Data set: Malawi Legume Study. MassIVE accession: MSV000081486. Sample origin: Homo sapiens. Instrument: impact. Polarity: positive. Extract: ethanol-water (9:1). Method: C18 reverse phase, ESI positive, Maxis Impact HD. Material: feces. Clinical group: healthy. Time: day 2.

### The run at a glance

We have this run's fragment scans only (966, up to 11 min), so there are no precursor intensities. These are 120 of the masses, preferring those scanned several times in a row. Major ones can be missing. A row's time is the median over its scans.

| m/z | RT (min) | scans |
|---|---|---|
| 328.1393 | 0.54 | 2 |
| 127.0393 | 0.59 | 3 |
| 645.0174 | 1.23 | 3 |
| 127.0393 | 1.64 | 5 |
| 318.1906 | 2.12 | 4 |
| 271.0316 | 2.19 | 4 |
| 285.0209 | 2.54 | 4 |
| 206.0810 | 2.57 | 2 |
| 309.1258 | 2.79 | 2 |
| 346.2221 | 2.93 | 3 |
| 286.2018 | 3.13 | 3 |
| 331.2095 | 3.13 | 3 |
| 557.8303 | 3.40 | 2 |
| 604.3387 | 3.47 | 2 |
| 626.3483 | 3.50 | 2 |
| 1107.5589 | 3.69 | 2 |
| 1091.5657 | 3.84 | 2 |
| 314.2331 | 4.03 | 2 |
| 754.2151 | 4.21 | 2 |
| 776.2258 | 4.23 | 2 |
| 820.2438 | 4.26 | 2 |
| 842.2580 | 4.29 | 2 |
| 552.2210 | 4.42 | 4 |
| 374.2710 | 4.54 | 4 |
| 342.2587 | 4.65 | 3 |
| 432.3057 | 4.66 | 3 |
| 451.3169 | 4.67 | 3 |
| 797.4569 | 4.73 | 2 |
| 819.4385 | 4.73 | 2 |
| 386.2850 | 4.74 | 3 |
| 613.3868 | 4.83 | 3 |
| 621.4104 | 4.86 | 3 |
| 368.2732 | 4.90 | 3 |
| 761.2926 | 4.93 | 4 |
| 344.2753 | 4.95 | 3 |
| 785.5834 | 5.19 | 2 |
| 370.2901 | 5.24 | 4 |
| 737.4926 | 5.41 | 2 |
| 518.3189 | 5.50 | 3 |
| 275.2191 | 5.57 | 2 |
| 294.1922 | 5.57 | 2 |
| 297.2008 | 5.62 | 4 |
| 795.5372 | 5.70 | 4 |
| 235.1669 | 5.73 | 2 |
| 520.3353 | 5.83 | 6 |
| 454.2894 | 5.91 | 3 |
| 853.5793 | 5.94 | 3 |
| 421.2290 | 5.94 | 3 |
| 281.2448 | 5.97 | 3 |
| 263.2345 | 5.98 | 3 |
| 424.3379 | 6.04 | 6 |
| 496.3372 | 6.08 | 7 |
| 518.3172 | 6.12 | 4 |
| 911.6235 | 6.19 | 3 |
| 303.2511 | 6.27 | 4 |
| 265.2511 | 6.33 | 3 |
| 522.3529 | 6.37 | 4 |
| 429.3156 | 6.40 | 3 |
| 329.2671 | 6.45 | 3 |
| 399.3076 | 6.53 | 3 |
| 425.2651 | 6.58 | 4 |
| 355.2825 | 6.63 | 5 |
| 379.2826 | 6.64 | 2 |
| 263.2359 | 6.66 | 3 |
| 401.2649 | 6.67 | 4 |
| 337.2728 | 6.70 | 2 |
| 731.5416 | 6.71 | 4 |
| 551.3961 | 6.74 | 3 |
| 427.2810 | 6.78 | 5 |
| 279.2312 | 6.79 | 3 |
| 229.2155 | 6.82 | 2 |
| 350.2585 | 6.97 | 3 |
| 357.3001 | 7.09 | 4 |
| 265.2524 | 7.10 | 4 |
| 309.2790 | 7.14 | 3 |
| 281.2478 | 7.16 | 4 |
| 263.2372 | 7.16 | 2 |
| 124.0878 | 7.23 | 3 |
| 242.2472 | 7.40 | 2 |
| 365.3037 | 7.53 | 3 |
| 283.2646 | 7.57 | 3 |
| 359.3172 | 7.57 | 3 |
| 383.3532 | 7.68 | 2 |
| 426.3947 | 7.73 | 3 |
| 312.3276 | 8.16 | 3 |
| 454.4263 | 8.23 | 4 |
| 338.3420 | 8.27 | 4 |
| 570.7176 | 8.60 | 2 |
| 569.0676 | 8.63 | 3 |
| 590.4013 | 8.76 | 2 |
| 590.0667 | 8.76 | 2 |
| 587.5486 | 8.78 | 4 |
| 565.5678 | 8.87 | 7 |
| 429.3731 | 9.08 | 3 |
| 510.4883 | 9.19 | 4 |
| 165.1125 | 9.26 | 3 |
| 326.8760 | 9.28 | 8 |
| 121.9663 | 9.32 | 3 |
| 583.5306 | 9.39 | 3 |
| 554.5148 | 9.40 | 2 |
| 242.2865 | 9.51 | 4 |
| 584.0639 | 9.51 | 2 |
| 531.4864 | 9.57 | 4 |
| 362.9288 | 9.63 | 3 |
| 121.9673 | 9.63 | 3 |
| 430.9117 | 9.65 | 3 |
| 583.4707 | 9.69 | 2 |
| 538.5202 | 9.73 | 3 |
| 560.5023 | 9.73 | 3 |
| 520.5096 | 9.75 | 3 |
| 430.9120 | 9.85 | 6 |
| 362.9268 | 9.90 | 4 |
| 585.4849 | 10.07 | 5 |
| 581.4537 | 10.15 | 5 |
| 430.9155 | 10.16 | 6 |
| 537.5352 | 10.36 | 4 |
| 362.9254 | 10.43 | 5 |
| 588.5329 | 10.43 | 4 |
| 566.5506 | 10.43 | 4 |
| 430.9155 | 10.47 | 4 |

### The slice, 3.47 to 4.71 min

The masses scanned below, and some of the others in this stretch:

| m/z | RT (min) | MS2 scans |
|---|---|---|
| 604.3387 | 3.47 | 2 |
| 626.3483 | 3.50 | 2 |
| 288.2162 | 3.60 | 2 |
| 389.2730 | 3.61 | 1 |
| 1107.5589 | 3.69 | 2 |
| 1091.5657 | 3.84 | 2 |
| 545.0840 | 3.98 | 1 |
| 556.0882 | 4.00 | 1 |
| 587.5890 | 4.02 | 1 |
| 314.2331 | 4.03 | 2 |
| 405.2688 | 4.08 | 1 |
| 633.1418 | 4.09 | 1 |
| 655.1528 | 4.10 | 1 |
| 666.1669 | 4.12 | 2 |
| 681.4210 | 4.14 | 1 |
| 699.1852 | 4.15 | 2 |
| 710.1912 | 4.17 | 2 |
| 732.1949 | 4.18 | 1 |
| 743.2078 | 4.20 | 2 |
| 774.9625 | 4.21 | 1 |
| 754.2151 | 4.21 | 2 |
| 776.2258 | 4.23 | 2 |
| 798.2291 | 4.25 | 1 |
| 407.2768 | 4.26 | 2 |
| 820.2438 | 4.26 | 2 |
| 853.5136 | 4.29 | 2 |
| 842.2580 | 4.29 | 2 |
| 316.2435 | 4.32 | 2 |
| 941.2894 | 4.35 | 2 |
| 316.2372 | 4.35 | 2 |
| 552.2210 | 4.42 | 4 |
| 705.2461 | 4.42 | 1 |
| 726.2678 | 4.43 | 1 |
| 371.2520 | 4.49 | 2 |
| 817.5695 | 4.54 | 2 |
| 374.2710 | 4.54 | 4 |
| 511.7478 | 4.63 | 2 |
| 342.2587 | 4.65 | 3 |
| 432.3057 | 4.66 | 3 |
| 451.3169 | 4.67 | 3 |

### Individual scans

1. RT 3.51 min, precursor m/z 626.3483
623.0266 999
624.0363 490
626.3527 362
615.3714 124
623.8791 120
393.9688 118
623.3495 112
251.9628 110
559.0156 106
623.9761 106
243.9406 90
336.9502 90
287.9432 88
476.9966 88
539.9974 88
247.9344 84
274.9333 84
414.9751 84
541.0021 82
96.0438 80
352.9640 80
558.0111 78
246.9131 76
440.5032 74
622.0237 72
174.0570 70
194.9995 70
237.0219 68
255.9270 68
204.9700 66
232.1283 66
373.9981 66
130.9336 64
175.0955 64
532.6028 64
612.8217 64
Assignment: Best ion formula, uncertain: C30H53NNaO11+. This ion alone may not settle the call. Much of the strong signal is not assigned to this ion.

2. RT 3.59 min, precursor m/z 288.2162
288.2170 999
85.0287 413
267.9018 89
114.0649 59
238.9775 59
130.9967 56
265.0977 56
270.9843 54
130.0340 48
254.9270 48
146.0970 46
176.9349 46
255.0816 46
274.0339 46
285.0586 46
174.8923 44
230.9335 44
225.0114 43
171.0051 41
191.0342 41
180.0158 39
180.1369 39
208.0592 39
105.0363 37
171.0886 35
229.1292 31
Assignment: Best ion formula, uncertain: C15H30NO4+.

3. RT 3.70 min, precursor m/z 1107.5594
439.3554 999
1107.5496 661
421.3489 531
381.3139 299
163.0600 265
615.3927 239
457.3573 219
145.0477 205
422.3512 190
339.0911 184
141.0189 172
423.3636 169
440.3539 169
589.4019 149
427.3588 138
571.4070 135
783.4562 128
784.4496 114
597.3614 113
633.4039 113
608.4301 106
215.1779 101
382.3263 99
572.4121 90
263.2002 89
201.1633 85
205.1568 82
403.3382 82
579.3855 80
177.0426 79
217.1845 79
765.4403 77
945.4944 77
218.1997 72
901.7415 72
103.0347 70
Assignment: Likely Soyasaponin A2, CC1(C)CC2C3=CCC4C5(C)CCC(OC6OC(C(=O)O)C(O)C(O)C6OC6OC(CO)C(O)C(O)C6O)C(C)(CO)C5CCC4(C)C3(C)CCC2(C)C(OC2OCC(O)C(OC3OC(CO)C(O)C(O)C3O)C2O)C1O or a close isomer (C53H86O24, [M+H]+).
Annotated peaks: 141.0189 C6H5O4+ | 145.0477 C6H9O4+ | 163.0600 C6H11O5+ | 201.1633 C15H21+ | 205.1568 C14H21O+ | 215.1779 C16H23+ | 263.2002 C17H27O2+ | 339.0911 C12H19O11+ | 381.3139 C27H41O+ | 423.3636 C30H47O+ | 427.3588 C29H47O2+ | 439.3554 C30H47O2+ | 1107.5496 C53H87O24+ precursor

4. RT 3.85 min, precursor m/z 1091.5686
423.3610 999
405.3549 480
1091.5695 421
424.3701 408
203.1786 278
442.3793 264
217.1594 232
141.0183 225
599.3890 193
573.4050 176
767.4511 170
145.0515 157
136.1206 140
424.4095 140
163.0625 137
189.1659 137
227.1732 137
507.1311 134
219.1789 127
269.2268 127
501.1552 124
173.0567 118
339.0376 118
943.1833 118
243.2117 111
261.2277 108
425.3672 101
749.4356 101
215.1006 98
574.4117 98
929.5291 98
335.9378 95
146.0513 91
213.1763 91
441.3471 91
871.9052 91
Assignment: Best ion formula, uncertain: C53H87O23+.
Chance of each structure for C53H86O23 [M+H]+: CC1(C)CCC2(CO)C(O)CC3(C)C(=CCC4C5(C)CCC(OC6OC(C(=O)O)C(O)C(OC7OCC(O)C(O)C7OC7OC(CO)C(O)C(O)C7O)C6OC6OC(CO)C(O)C(O)C6O)C(C)(C)C5CCC43C)C2C1, p=0.08 | CC1(C)CC2C3=CCC4C5(C)CCC(OC6OC(C(=O)O)C(O)C(O)C6OC6OC(CO)C(O)C(O)C6OC6OC(CO)C(O)C(O)C6O)C(C)(CO)C5CCC4(C)C3(C)CCC2(C)CC1OC1OCC(O)C(O)C1O, p=0.07 | CC1(C)CCC2(C(=O)OC3OC(COC4OC(CO)C(O)C(O)C4O)C(O)C(O)C3O)CCC3(C)C(=CCC4C5(C)CCC(OC6OCC(O)C(O)C6OC6OC(CO)C(O)C(O)C6O)C(C)(CO)C5CCC43C)C2C1, p=0.06 | CC1(C)CCC2(C(=O)OC3OC(COC4OCC(O)C(O)C4O)C(O)C(O)C3O)CCC3(C)C(=CCC4C5(C)CCC(OC6OC(CO)C(O)C(O)C6OC6OC(CO)C(O)C(O)C6O)C(C)(CO)C5CCC43C)C2C1, p=0.05 | Araliasaponin III, CC1(C)CCC2(C(=O)OC3OC(CO)C(O)C(O)C3O)C(O)CC3(C)C(=CCC4C5(C)CCC(OC6OCC(O)C(OC7OC(CO)C(O)C(OC8OC(CO)C(O)C(O)C8O)C7O)C6O)C(C)(C)C5CCC43C)C2C1, p=0.05 | other, p=0.69
Annotated peaks: 141.0183 C6H5O4+ | 203.1786 C15H23+ | 217.1594 C15H21O+ | 243.2117 C18H27+ | 269.2268 C20H29+ | 423.3610 C30H47O+ | 441.3471 C33H45+ | 749.4356 C37H65O15+ | 767.4511 C41H67O13+ | 1091.5695 C53H87O23+ precursor

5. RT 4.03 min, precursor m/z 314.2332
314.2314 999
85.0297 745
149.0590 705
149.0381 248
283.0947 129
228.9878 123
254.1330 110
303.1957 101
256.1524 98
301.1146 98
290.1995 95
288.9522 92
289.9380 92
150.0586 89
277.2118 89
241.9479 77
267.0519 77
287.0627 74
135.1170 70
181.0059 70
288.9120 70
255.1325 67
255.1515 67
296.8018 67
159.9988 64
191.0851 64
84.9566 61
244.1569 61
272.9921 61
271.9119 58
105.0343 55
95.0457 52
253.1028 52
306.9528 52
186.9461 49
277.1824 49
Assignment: Best ion formula, uncertain: C17H32NO4+.
Annotated peaks: 85.0297 C4H5O2+ | 105.0343 C7H5O+ | 135.1170 C10H15+ | 149.0590 C9H9O2+ | 256.1524 C13H22NO4+ (loss of C4H10) | 314.2314 C17H32NO4+ precursor

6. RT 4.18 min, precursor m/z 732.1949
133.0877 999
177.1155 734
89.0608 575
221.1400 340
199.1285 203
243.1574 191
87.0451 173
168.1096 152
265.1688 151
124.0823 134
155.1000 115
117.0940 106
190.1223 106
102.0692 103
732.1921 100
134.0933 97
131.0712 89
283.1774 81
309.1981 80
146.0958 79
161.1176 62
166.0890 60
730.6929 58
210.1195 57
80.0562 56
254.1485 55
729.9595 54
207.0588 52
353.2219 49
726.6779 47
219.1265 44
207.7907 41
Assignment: Best ion formula, uncertain: C37H34NO15+. This scan alone may not settle the call.
Annotated peaks: 87.0451 C4H7O2+ | 89.0608 C4H9O2+ | 131.0712 C6H11O3+ | 161.1176 C8H17O3+ | 190.1223 C12H16NO+ | 353.2219 C27H29+ | 732.1921 C37H34NO15+ precursor

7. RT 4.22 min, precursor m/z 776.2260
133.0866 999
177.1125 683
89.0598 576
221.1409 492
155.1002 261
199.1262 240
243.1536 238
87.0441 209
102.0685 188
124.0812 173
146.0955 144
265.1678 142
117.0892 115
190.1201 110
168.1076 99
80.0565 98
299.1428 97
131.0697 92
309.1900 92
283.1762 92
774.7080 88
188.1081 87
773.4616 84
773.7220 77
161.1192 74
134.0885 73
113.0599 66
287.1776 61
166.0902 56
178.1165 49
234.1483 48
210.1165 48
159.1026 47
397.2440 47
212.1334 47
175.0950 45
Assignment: Best ion formula, uncertain: C32H42NO21+. This scan alone may not settle the call.
Annotated peaks: 87.0441 C4H7O2+ | 89.0598 C4H9O2+ | 113.0599 C6H9O2+ | 117.0892 C6H13O2+ | 131.0697 C6H11O3+ | 133.0866 C6H13O3+ | 159.1026 C8H15O3+ | 175.0950 C8H15O4+ | 177.1125 C8H17O4+ | 188.1081 C12H14NO+ | 234.1483 C14H20NO2+ | 283.1762 C12H27O7+ | 287.1776 C22H23+ | 299.1428 C22H19O+ | 309.1900 C14H29O7+

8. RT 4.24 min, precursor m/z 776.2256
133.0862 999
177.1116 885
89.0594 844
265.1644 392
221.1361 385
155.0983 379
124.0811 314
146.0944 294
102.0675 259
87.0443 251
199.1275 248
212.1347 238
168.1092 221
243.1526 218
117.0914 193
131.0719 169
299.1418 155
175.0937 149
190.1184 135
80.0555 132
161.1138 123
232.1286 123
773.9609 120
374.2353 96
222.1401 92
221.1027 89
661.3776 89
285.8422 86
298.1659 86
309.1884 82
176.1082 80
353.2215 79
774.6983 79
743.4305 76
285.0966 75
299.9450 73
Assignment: Best ion formula, uncertain: C32H42NO21+. This scan alone may not settle the call.
Annotated peaks: 87.0443 C4H7O2+ | 89.0594 C4H9O2+ | 117.0914 C6H13O2+ | 133.0862 C6H13O3+ | 176.1082 C11H14NO+ | 177.1116 C8H17O4+ | 221.1027 C9H17O6+ | 221.1361 C10H21O5+ | 265.1644 C12H25O6+ | 285.0966 C13H17O7+ | 298.1659 C15H24NO5+ | 299.1418 C22H19O+ | 309.1884 C14H29O7+ | 353.2215 C27H29+ | 374.2353 C22H32NO4+

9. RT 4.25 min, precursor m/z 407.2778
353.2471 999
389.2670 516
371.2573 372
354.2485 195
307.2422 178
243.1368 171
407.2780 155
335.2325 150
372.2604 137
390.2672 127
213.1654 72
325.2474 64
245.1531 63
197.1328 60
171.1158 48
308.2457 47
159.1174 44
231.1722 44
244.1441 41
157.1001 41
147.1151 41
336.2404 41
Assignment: [M+H]+ of C24H38O5; best candidate, uncertain: 3-alpha-7-beta-12-keto, CC(CCC(=O)O)C1CCC2C3C(O)CC4CC(O)CCC4(C)C3CC(=O)C12C. Class: Steroids and steroid derivatives.
Chance of each structure for C24H38O5 [M+H]+: 3-alpha-7-beta-12-keto, CC(CCC(=O)O)C1CCC2C3C(O)CC4CC(O)CCC4(C)C3CC(=O)C12C, p=0.57 | 3alpha,12beta-Dihydroxy-11-oxo-5beta-cholan-24-oic Acid, CC(CCC(=O)O)C1CCC2C3CCC4CC(O)CCC4(C)C3C(=O)C(O)C12C, p=0.05 | CC(CCC(=O)O)C1CC(=O)C2C3CCC4CC(O)CCC4(C)C3CC(O)C12C, p=0.04 | other, p=0.34
Annotated peaks: 147.1151 C11H15+ | 157.1001 C12H13+ | 159.1174 C12H15+ | 171.1158 C13H15+ | 197.1328 C15H17+ | 213.1654 C16H21+ | 231.1722 C16H23O+ | 245.1531 C16H21O2+ | 307.2422 C23H31+ | 335.2325 C24H31O+ | 353.2471 C24H33O2+ (loss of 3 H2O) | 371.2573 C24H35O3+ (loss of 2 H2O) | 389.2670 C24H37O4+ (loss of H2O) | 407.2780 C24H39O5+ precursor

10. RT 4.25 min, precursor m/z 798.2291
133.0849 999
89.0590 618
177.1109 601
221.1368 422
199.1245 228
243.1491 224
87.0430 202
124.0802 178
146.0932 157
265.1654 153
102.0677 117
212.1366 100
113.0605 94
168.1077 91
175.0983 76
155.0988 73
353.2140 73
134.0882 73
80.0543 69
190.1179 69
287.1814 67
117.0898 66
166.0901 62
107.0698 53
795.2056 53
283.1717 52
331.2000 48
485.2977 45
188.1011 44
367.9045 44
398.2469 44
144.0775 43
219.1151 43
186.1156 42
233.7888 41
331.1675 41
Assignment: Best ion formula, uncertain: C39H41KN3O13+. This ion alone may not settle the call.
Annotated peaks: 87.0430 C4H7O2+ | 89.0590 C4H9O2+ | 107.0698 C4H11O3+ | 113.0605 C6H9O2+ | 117.0898 C6H13O2+ | 133.0849 C6H13O3+ | 144.0775 C5H10N3O2+ | 146.0932 C5H12N3O2+ | 177.1109 C8H17O4+ | 188.1011 C7H14N3O3+ | 190.1179 C7H16N3O3+ | 199.1245 C13H15N2+ | 212.1366 C10H18N3O2+ | 221.1368 C10H21O5+ | 485.2977 C35H37N2+

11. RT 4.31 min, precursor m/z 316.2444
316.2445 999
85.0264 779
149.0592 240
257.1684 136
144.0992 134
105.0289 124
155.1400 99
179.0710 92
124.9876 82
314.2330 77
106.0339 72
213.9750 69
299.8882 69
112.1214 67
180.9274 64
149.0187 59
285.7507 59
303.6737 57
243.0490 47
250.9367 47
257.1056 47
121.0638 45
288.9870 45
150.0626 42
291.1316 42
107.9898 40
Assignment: Ion formula C17H34NO4+; adduct and structure open. This scan alone may not settle the call.
Annotated peaks: 85.0264 C4H5O2+ | 121.0638 C8H9O+ | 149.0592 C9H9O2+ | 316.2445 C17H34NO4+ precursor

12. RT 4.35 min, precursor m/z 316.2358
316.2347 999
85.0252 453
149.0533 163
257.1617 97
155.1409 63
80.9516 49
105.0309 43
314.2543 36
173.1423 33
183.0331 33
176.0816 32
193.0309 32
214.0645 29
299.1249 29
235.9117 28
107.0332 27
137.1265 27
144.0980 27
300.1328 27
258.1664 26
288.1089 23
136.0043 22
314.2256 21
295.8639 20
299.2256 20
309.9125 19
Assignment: Best ion formula, uncertain: C17H31N3NaO+. This ion alone may not settle the call.
Annotated peaks: 105.0309 C5H6NaO+ | 257.1617 C14H22N2NaO+ (loss of C3H9N) | 316.2347 C17H31N3NaO+ precursor

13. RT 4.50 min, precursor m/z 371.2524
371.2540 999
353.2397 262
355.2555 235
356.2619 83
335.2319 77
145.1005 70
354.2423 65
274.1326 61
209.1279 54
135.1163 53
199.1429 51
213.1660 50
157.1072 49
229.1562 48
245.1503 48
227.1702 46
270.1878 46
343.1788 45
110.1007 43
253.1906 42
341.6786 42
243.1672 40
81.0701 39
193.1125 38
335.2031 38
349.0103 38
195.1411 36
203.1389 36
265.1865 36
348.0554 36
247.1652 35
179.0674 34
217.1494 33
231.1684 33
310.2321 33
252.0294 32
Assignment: Best ion formula, uncertain: C19H35N2O5+. This scan alone may not settle the call.

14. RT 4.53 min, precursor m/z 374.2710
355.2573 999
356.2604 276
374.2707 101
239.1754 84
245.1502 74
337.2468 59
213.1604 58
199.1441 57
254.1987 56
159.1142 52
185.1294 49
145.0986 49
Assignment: Best ion formula, uncertain: C23H36NO3+. This scan alone may not settle the call. Much of the strong signal is not assigned to this ion.

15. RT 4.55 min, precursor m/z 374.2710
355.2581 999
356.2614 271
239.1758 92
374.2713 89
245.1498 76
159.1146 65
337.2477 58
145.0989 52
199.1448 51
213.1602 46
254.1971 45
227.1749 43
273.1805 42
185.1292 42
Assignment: Best ion formula, uncertain: C23H36NO3+. This scan alone may not settle the call. Much of the strong signal is not assigned to this ion.

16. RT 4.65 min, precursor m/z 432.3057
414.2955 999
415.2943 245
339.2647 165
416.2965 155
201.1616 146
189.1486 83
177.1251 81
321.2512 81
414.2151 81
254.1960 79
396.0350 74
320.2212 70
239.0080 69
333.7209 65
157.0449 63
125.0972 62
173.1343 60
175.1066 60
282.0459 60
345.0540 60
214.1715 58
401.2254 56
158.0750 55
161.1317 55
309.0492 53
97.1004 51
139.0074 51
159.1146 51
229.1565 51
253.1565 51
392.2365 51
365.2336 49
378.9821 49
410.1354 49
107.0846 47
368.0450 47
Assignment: Ion formula C26H42NO4+; adduct and structure open. This scan alone may not settle the call.
Annotated peaks: 97.1004 C7H13+ | 107.0846 C8H11+ | 125.0972 C8H13O+ | 159.1146 C12H15+ | 161.1317 C12H17+ | 177.1251 C12H17O+ | 189.1486 C10H21O3+ | 201.1616 C15H21+ | 229.1565 C16H21O+ | 320.2212 C19H30NO3+ | 339.2647 C24H35O+ (loss of C2H7NO3) | 414.2955 C26H40NO3+ (loss of H2O)

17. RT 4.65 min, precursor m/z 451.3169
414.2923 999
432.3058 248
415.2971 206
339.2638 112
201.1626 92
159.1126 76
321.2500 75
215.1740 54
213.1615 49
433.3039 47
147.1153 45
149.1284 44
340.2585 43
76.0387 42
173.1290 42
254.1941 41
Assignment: Best ion formula, uncertain: C25H43N2O5+. This scan alone may not settle the call. Much of the strong signal is not assigned to this ion.

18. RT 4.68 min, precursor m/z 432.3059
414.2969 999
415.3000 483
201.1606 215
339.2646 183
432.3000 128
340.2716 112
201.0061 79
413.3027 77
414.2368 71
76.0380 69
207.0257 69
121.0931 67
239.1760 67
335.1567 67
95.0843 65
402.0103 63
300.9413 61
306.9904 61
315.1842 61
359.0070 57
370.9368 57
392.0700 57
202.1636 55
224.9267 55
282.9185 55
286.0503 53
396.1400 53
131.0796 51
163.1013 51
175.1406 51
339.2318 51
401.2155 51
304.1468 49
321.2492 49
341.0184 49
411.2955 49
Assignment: Ion formula C26H42NO4+; adduct and structure open. This scan alone may not settle the call.
Annotated peaks: 76.0380 C2H6NO2+ | 95.0843 C7H11+ | 339.2318 C23H31O2+ | 339.2646 C24H35O+ (loss of C2H7NO3) | 414.2969 C26H40NO3+ (loss of H2O)

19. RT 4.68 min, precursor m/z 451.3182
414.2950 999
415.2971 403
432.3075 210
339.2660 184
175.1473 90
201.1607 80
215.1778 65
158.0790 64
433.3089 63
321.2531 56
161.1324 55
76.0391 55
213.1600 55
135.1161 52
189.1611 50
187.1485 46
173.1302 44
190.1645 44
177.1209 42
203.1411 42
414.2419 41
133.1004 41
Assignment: Best ion formula, uncertain: C25H43N2O5+. This scan alone may not settle the call. Much of the strong signal is not assigned to this ion.

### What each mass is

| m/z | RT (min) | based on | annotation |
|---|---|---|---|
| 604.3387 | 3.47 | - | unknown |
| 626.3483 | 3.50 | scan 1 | tentatively C30H53NNaO11+ (the spectrum may be mixed) |
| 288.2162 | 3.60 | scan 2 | tentatively C15H30NO4+ |
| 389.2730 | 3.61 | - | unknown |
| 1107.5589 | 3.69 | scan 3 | likely Soyasaponin A2 or an isomer, C53H86O24 [M+H]+ |
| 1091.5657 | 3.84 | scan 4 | tentatively C53H87O23+ |
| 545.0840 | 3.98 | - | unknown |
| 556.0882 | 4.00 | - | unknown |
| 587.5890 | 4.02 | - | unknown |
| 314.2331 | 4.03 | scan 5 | tentatively C17H32NO4+ |
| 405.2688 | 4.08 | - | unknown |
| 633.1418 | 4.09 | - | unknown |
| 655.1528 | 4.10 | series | likely a PEG-type polymer or detergent, one of a series with steps of C2H4O |
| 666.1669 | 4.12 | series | likely a PEG-type polymer or detergent, one of a series with steps of C2H4O |
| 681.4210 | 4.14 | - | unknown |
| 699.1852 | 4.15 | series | likely a PEG-type polymer or detergent, one of a series with steps of C2H4O |
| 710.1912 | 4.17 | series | likely a PEG-type polymer or detergent, one of a series with steps of C2H4O |
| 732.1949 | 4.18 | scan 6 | tentatively C37H34NO15+ |
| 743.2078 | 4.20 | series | likely a PEG-type polymer or detergent, one of a series with steps of C2H4O |
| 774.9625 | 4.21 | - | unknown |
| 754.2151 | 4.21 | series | likely a PEG-type polymer or detergent, one of a series with steps of C2H4O |
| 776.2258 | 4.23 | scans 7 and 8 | tentatively C32H42NO21+, in a PEG-type series, so probably a contaminant |
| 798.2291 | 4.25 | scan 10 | tentatively C39H41KN3O13+ |
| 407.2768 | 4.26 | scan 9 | tentatively 3-alpha-7-beta-12-keto, C24H38O5 [M+H]+ |
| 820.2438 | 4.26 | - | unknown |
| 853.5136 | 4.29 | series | likely a PEG-type polymer or detergent, one of a series with steps of C2H4O |
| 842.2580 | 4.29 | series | likely a PEG-type polymer or detergent, one of a series with steps of C2H4O |
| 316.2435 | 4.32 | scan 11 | probably C17H34NO4+ |
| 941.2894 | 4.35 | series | likely a PEG-type polymer or detergent, one of a series with steps of C2H4O |
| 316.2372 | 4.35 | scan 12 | tentatively C17H31N3NaO+ |
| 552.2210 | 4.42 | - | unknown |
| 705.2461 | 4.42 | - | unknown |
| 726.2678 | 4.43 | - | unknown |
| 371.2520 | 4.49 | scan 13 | tentatively C19H35N2O5+ |
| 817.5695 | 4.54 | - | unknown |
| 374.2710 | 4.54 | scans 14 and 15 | tentatively C23H36NO3+ (the spectrum may be mixed) |
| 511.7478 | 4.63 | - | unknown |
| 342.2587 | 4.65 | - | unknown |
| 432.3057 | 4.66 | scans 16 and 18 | probably C26H42NO4+ |
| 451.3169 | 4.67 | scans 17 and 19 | tentatively C25H43N2O5+ (the spectrum may be mixed) |